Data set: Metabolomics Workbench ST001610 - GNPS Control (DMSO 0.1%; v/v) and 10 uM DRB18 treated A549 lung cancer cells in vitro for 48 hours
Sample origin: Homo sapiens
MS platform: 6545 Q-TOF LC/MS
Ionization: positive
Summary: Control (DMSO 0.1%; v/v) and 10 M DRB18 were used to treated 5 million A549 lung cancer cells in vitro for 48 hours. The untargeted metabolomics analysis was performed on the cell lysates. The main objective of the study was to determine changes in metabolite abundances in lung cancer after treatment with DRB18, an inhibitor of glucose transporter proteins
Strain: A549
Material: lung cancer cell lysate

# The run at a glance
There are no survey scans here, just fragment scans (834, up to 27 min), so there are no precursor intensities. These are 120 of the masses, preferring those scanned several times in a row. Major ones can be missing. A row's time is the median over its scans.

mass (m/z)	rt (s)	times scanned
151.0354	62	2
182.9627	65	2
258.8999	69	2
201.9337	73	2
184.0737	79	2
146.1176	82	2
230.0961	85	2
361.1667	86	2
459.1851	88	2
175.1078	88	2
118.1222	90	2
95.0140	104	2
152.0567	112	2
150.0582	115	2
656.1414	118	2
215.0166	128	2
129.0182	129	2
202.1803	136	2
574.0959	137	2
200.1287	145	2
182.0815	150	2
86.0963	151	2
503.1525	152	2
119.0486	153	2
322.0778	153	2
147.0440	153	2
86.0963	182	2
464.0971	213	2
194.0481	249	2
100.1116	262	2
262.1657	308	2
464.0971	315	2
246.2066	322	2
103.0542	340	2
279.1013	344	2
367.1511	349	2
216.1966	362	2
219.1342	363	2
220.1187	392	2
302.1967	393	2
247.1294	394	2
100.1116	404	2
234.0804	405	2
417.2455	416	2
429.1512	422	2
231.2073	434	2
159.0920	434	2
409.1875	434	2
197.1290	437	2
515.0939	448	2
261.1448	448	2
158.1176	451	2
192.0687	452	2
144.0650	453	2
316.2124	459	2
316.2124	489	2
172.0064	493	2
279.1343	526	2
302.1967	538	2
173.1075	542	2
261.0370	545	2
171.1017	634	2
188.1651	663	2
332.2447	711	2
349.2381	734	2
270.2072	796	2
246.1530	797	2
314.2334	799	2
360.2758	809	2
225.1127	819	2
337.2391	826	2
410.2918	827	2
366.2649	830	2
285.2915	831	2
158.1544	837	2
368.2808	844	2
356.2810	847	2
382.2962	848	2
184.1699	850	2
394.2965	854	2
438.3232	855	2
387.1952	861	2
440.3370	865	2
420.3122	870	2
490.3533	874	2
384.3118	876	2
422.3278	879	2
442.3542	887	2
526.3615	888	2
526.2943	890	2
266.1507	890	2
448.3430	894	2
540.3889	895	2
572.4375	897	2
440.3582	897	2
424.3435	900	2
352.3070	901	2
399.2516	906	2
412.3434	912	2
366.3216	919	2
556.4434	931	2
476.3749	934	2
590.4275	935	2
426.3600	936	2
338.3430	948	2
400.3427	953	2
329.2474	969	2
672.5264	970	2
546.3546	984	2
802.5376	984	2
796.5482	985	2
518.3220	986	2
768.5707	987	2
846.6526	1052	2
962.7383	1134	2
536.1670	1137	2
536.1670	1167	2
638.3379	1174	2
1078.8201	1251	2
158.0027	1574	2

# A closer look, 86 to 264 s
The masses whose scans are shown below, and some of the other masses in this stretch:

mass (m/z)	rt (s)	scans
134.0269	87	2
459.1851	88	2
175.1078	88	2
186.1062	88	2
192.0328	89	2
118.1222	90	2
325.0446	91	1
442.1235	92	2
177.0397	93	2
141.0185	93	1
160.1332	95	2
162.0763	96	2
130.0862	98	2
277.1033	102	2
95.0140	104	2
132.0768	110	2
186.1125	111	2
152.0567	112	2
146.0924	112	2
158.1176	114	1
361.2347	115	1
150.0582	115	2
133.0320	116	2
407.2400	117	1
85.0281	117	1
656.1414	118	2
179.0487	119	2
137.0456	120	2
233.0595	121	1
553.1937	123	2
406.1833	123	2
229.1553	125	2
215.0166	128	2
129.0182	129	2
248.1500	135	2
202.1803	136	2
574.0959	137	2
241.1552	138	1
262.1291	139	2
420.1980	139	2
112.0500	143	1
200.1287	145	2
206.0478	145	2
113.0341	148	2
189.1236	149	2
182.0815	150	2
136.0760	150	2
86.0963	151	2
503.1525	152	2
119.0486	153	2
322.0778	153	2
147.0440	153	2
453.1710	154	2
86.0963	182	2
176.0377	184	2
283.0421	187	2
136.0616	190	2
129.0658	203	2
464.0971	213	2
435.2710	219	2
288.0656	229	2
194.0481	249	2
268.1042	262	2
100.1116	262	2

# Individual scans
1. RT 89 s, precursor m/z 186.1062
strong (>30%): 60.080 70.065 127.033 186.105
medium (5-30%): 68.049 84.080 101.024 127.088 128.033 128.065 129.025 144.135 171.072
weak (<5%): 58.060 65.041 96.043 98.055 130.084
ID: Composition C8H16N3S+; not identified further. May be an in-source fragment. Confidence 0.95.
Peaks:
  m/z 60.080 C3H10N+
  m/z 68.049 C4H6N+
  m/z 70.065 C4H8N+
  m/z 84.080 C5H10N+
  m/z 127.033 C5H7N2S+
  m/z 186.105 precursor

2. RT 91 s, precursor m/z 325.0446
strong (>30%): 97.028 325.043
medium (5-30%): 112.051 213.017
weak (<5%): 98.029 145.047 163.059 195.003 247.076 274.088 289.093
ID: [M+H]+ of C9H13N2O9P; a weak lead is Uridine monophosphate, O=c1nc(O)ccn1C1OC(COP(=O)(O)O)C(O)C1O or something close to it. Confidence 0.62.
Possible structures for C9H13N2O9P [M+H]+ (probability):
  Uridine monophosphate, O=c1nc(O)ccn1C1OC(COP(=O)(O)O)C(O)C1O: 0.15
  Uridine 2'-phosphate, O=c1ccn(C2OC(CO)C(O)C2OP(=O)(O)O)c(=O)[nH]1: 0.07
  O=c1cc[nH]c(=O)n1C1OC(CO)C(O)C1OP(=O)(O)O: 0.03
  other: 0.75
Peaks:
  m/z 97.028 C5H5O2+
  m/z 213.017 C8H8NO4P+•
  m/z 325.043 precursor

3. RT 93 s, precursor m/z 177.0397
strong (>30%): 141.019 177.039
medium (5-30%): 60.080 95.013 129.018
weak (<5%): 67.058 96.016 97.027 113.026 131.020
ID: C6H8O6, seen as [M+H]+. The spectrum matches Ascorbic acid, O=C1OC(C(O)CO)C(O)=C1O (MSI level 2). The isomer OCC(O)c1oc(O)c(O)c1O fits about as well.
Peaks:
  m/z 95.013 C5H3O2+
  m/z 97.027 C5H5O2+
  m/z 129.018 C5H5O4+
  m/z 141.019 C6H5O4+
  m/z 177.039 precursor

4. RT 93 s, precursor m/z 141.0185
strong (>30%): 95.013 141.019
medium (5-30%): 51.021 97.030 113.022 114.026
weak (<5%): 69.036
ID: Comes out with scan 3, and together they fit one molecule, C6H8O6, as [M+H]+ there and [M+H-2H2O]+ here. So this ion is probably C6H5O4+.
Peaks:
  m/z 95.013 C5H3O2+
  m/z 113.022 C5H5O3+
  m/z 141.019 precursor

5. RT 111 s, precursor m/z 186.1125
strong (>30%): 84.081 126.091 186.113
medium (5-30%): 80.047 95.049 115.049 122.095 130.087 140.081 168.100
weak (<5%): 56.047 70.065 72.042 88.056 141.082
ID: Likely formula C9H15NO3 ([M+H]+, ion C9H16NO3+). Confidence 0.81.
Peaks:
  m/z 70.065 C4H8N+
  m/z 84.081 C5H10N+
  m/z 95.049 C6H7O+
  m/z 122.095 C8H12N+
  m/z 126.091 C7H12NO+
  m/z 130.087 C6H12NO2+
  m/z 186.113 precursor

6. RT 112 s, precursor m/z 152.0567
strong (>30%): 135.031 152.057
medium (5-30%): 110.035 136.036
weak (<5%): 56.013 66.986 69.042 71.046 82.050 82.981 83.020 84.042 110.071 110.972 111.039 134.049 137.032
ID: Composition C5H6N5O+; not identified further. Confidence 0.98. Class: Imidazopyrimidines. A better scan would help confirm this.
Peaks:
  m/z 56.013 C2H2NO+
  m/z 110.035 C4H4N3O+
  m/z 135.031 C5H3N4O+
  m/z 152.057 precursor

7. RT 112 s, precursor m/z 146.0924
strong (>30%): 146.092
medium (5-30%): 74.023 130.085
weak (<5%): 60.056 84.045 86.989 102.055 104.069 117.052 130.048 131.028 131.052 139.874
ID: Tentative composition C5H12N3O2+. A better scan would help confirm this.

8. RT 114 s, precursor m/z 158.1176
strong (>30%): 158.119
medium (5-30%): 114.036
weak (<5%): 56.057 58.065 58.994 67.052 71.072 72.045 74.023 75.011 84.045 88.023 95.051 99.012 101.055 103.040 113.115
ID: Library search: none. No confident formula. Small ions: 84.045 C4H6NO+, 74.023 C2H4NO2+, 72.045 C3H6NO+, 58.065 C3H8N+.

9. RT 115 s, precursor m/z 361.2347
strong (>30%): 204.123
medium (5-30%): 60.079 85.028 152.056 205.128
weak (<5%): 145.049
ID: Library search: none. Formula candidates: C17H33N2O6+ 0.27. Small ions: 85.028 C4H5O2+.

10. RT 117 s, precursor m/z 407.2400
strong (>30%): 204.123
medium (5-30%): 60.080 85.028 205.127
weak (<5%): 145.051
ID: Composition C18H35N2O8+; not identified further. Confidence 0.98.
Peaks:
  m/z 60.080 C3H10N+
  m/z 85.028 C4H5O2+
  m/z 204.123 C9H18NO4+

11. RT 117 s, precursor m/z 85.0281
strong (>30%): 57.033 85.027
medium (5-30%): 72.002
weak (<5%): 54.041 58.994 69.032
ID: Composition C4H5O2+; not identified further. May be an in-source fragment. Confidence 0.98.
Peaks:
  m/z 57.033 C3H5O+
  m/z 85.027 precursor

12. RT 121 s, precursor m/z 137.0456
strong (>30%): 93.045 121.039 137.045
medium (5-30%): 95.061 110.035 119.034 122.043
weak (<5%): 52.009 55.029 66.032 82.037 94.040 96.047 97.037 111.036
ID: Likely formula C5H4N4O ([M+H]+, ion C5H5N4O+).

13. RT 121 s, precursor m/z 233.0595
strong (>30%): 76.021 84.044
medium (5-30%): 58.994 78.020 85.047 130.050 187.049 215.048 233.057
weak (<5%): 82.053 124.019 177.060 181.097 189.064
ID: Composition C8H13N2O4S+; not identified further. Confidence 1.00.
Peaks:
  m/z 58.994 C2H3S+
  m/z 76.021 C2H6NS+
  m/z 84.044 C4H6NO+
  m/z 130.050 C5H8NO3+
  m/z 215.048 C8H11N2O3S+
  m/z 233.057 precursor

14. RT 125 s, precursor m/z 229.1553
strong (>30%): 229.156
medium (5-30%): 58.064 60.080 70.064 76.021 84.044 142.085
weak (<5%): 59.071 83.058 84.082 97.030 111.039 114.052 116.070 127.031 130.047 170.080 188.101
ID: Likely formula C11H20N2O3 ([M+H]+, ion C11H21N2O3+). A better scan would help confirm this. Confidence 0.75.
Peaks:
  m/z 58.064 C3H8N+
  m/z 60.080 C3H10N+
  m/z 70.064 C4H8N+
  m/z 84.044 C4H6NO+
  m/z 84.082 C5H10N+
  m/z 116.070 C5H10NO2+
  m/z 142.085 C7H12NO2+
  m/z 229.156 precursor

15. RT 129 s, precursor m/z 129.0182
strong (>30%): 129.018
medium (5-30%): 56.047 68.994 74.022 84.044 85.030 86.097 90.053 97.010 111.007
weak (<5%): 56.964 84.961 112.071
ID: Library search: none. No confident formula. Neutral losses: H2O to 111.007. Small ions: 111.007 C5H3O3+.

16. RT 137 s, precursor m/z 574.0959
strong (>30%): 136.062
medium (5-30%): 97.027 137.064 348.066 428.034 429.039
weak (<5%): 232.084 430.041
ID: Likely formula C16H25N5O14P2 ([M+H]+, ion C16H26N5O14P2+). Confidence 0.98. Class: Purine nucleotides.
Possible structures for C16H25N5O14P2 [M+H]+ (probability):
  CC1OC(OP(=O)(O)OP(=O)(O)OCC2OC(n3cnc4c(N)ncnc43)C(O)C2O)C(O)C(O)C1O: 0.17
  CC(OP(=O)(OCC1OC(n2cnc3c(N)ncnc32)C(O)C1O)OP(=O)(O)O)C(O)C(O)C(O)C=O: 0.04
  other: 0.79
Peaks:
  m/z 97.027 C5H5O2+
  m/z 136.062 C5H6N5+

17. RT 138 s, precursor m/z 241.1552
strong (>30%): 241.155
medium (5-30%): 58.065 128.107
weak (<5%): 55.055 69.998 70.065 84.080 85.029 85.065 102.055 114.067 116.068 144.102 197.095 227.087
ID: Tentative composition C12H21N2O3+. Confidence 0.87.
Possible structures for C12H20N2O3 [M+H]+ (probability):
  CCC1NC(=O)C(C)N(C2CCOC2C)C1=O: 0.10
  3-ethyl-6-methyl-1-(oxan-4-yl)piperazine-2,5-dione, CCC1NC(=O)C(C)N(C2CCOCC2)C1=O: 0.05
  CCC1NC(=O)C(C)N(C2CC(OC)C2)C1=O: 0.03
  other: 0.82
Peaks:
  m/z 55.055 C4H7+
  m/z 58.065 C3H8N+
  m/z 70.065 C4H8N+
  m/z 84.080 C5H10N+
  m/z 85.065 C5H9O+
  m/z 102.055 C4H8NO2+
  m/z 128.107 C7H14NO+
  m/z 144.102 C7H14NO2+
  m/z 241.155 precursor

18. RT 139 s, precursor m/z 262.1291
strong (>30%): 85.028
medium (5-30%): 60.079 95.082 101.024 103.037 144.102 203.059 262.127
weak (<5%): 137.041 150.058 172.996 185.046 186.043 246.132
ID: Tentative composition C11H20NO6+. The call may need more than this one scan. Confidence 0.62.
Peaks:
  m/z 85.028 C4H5O2+
  m/z 144.102 C7H14NO2+
  m/z 262.127 precursor

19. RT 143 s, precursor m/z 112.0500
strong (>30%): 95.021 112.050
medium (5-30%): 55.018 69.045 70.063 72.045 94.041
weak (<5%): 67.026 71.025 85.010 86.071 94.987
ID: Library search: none. No confident formula. Neutral losses: HNCO to 69.045. Small ions: 69.045 C3H5N2+, 55.018 C3H3O+.

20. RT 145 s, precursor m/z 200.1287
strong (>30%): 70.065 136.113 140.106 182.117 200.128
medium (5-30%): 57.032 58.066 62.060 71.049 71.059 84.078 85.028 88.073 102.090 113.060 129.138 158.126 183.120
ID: Composition C10H18NO3+; not identified further. Confidence 0.99.
Peaks:
  m/z 58.066 C3H8N+
  m/z 62.060 C2H8NO+
  m/z 70.065 C4H8N+
  m/z 71.049 C4H7O+
  m/z 85.028 C4H5O2+
  m/z 102.090 C5H12NO+
  m/z 113.060 C6H9O2+
  m/z 136.113 C9H14N+
  m/z 182.117 C10H16NO2+
  m/z 200.128 precursor

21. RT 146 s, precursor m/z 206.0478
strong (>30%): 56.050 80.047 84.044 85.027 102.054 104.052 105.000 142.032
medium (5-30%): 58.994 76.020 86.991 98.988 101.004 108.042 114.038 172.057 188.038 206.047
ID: Likely formula C7H11NO4S ([M+H]+, ion C7H12NO4S+). Confidence 0.87. Class: Carboxylic acids and derivatives.
Possible structures for C7H11NO4S [M+H]+ (probability):
  4-[[(1R)-1-carboxy-2-sulfanylethyl]amino]but-2-enoic acid, O=C(O)C=CCNC(CS)C(=O)O: 0.17
  O=C(O)CCC1NC(C(=O)O)CS1 (in silico): 0.13
  4-[(2R)-2-amino-2-carboxyethyl]sulfanylbut-2-enoic acid, NC(CSCC=CC(=O)O)C(=O)O: 0.04
  other: 0.66
Peaks:
  m/z 56.050 C3H6N+
  m/z 58.994 C2H3S+
  m/z 84.044 C4H6NO+
  m/z 102.054 C4H8NO2+
  m/z 104.052 C4H10NS+
  m/z 105.000 C3H5O2S+
  m/z 114.038 C5H8NS+
  m/z 142.032 C6H8NOS+
  m/z 188.038 C7H10NO3S+
  m/z 206.047 precursor

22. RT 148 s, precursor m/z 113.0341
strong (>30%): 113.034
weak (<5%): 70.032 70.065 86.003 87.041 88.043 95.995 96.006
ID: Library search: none. No confident formula. Neutral losses: NH3 to 96.006.

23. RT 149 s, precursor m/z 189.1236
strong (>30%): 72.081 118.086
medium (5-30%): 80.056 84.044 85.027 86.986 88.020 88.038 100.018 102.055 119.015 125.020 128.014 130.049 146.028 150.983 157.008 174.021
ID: Tentative composition C8H17N2O3+. A better scan would help confirm this. Confidence 0.70.
Possible structures for C8H16N2O3 [M+H]+ (probability):
  Ala-Val, CC(N)C(=O)NC(C(=O)O)C(C)C: 0.20
  CCCC(NC(=O)C(C)N)C(=O)O: 0.08
  other: 0.72
Peaks:
  m/z 72.081 C4H10N+
  m/z 84.044 C4H6NO+
  m/z 102.055 C4H8NO2+
  m/z 118.086 C5H12NO2+
  m/z 130.049 C5H8NO3+

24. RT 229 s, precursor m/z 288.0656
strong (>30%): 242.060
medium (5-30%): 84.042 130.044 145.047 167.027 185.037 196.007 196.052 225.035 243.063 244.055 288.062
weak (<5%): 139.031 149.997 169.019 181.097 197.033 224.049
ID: Likely formula C10H13N3O5S ([M+H]+, ion C10H14N3O5S+). Confidence 0.95. Class: Carboxylic acids and derivatives.
Possible structures for C10H13N3O5S [M+H]+ (probability):
  NC(CCc1nc(C(=O)NCC(=O)O)cs1)C(=O)O: 0.34
  other: 0.66
Peaks:
  m/z 167.027 C7H7N2OS+
  m/z 185.037 C7H9N2O2S+
  m/z 224.049 C9H10N3O2S+
  m/z 242.060 C9H12N3O3S+
  m/z 288.062 precursor

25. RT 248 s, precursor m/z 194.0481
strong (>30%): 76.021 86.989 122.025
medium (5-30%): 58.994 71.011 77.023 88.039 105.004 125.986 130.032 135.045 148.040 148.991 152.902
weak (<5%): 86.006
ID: Likely formula C6H11NO4S ([M+H]+, ion C6H12NO4S+). Confidence 0.94. Class: Carboxylic acids and derivatives.
Possible structures for C6H11NO4S [M+H]+ (probability):
  O=C(CCO)NC(CS)C(=O)O: 0.27
  Lactoylcysteine, CC(O)C(=O)NC(CS)C(=O)O: 0.27
  2-amino-3-(2-hydroxypropanoylsulfanyl)propanoic acid, CC(O)C(=O)SCC(N)C(=O)O: 0.03
  other: 0.43
Peaks:
  m/z 58.994 C2H3S+
  m/z 76.021 C2H6NS+
  m/z 86.989 C3H3OS+
  m/z 88.039 C3H6NO2+
  m/z 125.986 CH4NO4S+
  m/z 130.032 C5H8NOS+
  m/z 148.991 C4H5O4S+

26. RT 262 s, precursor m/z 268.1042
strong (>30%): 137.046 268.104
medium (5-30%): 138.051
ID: Likely formula C10H13N5O4 ([M+H]+, ion C10H14N5O4+). Confidence 0.97.
Peaks:
  m/z 137.046 C5H5N4O+
  m/z 268.104 precursor

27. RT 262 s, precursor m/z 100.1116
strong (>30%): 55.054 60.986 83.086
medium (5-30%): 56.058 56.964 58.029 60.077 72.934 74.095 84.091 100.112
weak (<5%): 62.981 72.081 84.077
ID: Composition C6H14N+; not identified further. Confidence 0.92.
Peaks:
  m/z 55.054 C4H7+
  m/z 72.081 C4H10N+
  m/z 83.086 C6H11+
  m/z 100.112 precursor

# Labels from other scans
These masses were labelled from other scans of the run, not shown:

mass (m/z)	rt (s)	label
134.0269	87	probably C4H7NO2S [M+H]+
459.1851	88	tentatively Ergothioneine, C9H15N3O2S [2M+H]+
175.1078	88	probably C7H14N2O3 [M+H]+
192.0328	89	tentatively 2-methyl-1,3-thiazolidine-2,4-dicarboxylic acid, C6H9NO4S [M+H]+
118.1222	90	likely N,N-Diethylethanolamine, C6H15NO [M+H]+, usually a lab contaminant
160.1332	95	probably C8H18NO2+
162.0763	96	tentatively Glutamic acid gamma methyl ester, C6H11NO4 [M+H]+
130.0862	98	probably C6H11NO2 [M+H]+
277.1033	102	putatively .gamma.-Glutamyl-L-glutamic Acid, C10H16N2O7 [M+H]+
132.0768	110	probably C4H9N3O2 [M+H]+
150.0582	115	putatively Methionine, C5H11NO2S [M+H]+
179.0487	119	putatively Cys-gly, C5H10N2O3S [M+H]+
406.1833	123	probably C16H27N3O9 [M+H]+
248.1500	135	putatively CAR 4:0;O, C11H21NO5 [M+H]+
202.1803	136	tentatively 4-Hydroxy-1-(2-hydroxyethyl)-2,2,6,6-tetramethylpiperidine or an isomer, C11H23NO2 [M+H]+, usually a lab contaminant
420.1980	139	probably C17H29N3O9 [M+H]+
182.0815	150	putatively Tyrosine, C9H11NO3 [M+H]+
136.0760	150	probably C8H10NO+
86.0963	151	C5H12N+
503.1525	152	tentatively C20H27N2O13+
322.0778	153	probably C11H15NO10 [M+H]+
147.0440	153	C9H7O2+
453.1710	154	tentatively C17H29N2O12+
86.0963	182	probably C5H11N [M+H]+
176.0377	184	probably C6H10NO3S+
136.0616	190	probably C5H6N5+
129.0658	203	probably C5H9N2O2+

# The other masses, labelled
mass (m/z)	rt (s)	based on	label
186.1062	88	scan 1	probably C8H16N3S+
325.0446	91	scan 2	tentatively Uridine monophosphate or an isomer, C9H13N2O9P [M+H]+
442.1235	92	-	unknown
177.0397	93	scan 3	putatively Ascorbic acid or an isomer, C6H8O6 [M+H]+
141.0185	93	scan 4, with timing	probably [M+H-2H2O]+ of the molecule that gives 177.0397 (putatively Ascorbic acid or an isomer)
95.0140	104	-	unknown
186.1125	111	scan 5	probably C9H15NO3 [M+H]+
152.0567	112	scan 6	probably C5H6N5O+
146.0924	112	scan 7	tentatively C5H12N3O2+
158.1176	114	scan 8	unknown
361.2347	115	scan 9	unknown
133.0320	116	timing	probably [M+H-NH3]+ of the molecule that gives 150.0582 (putatively Methionine)
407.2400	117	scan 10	C18H35N2O8+
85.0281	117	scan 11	probably C4H5O2+
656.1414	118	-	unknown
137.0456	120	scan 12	probably C5H4N4O [M+H]+
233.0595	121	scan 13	C8H13N2O4S+
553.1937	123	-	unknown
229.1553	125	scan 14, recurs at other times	probably C11H20N2O3 [M+H]+ (perhaps background, or a peak's tail)
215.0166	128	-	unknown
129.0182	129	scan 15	unknown
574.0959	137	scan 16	probably C16H25N5O14P2 [M+H]+
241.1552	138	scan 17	tentatively C12H21N2O3+
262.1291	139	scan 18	tentatively C11H20NO6+
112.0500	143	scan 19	unknown
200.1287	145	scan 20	C10H18NO3+
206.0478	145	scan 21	probably C7H11NO4S [M+H]+
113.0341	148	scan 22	unknown
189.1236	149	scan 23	tentatively C8H17N2O3+
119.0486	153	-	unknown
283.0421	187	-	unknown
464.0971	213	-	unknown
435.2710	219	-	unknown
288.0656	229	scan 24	probably C10H13N3O5S [M+H]+
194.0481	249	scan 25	probably C6H11NO4S [M+H]+
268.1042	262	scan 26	probably C10H13N5O4 [M+H]+
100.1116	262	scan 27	C6H14N+

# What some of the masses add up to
- At 93 s, 2 masses probably come from one molecule, putatively Ascorbic acid or an isomer (C6H8O6): 177.0397 [M+H]+ and 141.0185 [M+H-2H2O]+.
- At 115 s, 2 masses probably come from one molecule, putatively Methionine (C5H11NO2S): 150.0582 [M+H]+ and 133.0320 [M+H-NH3]+.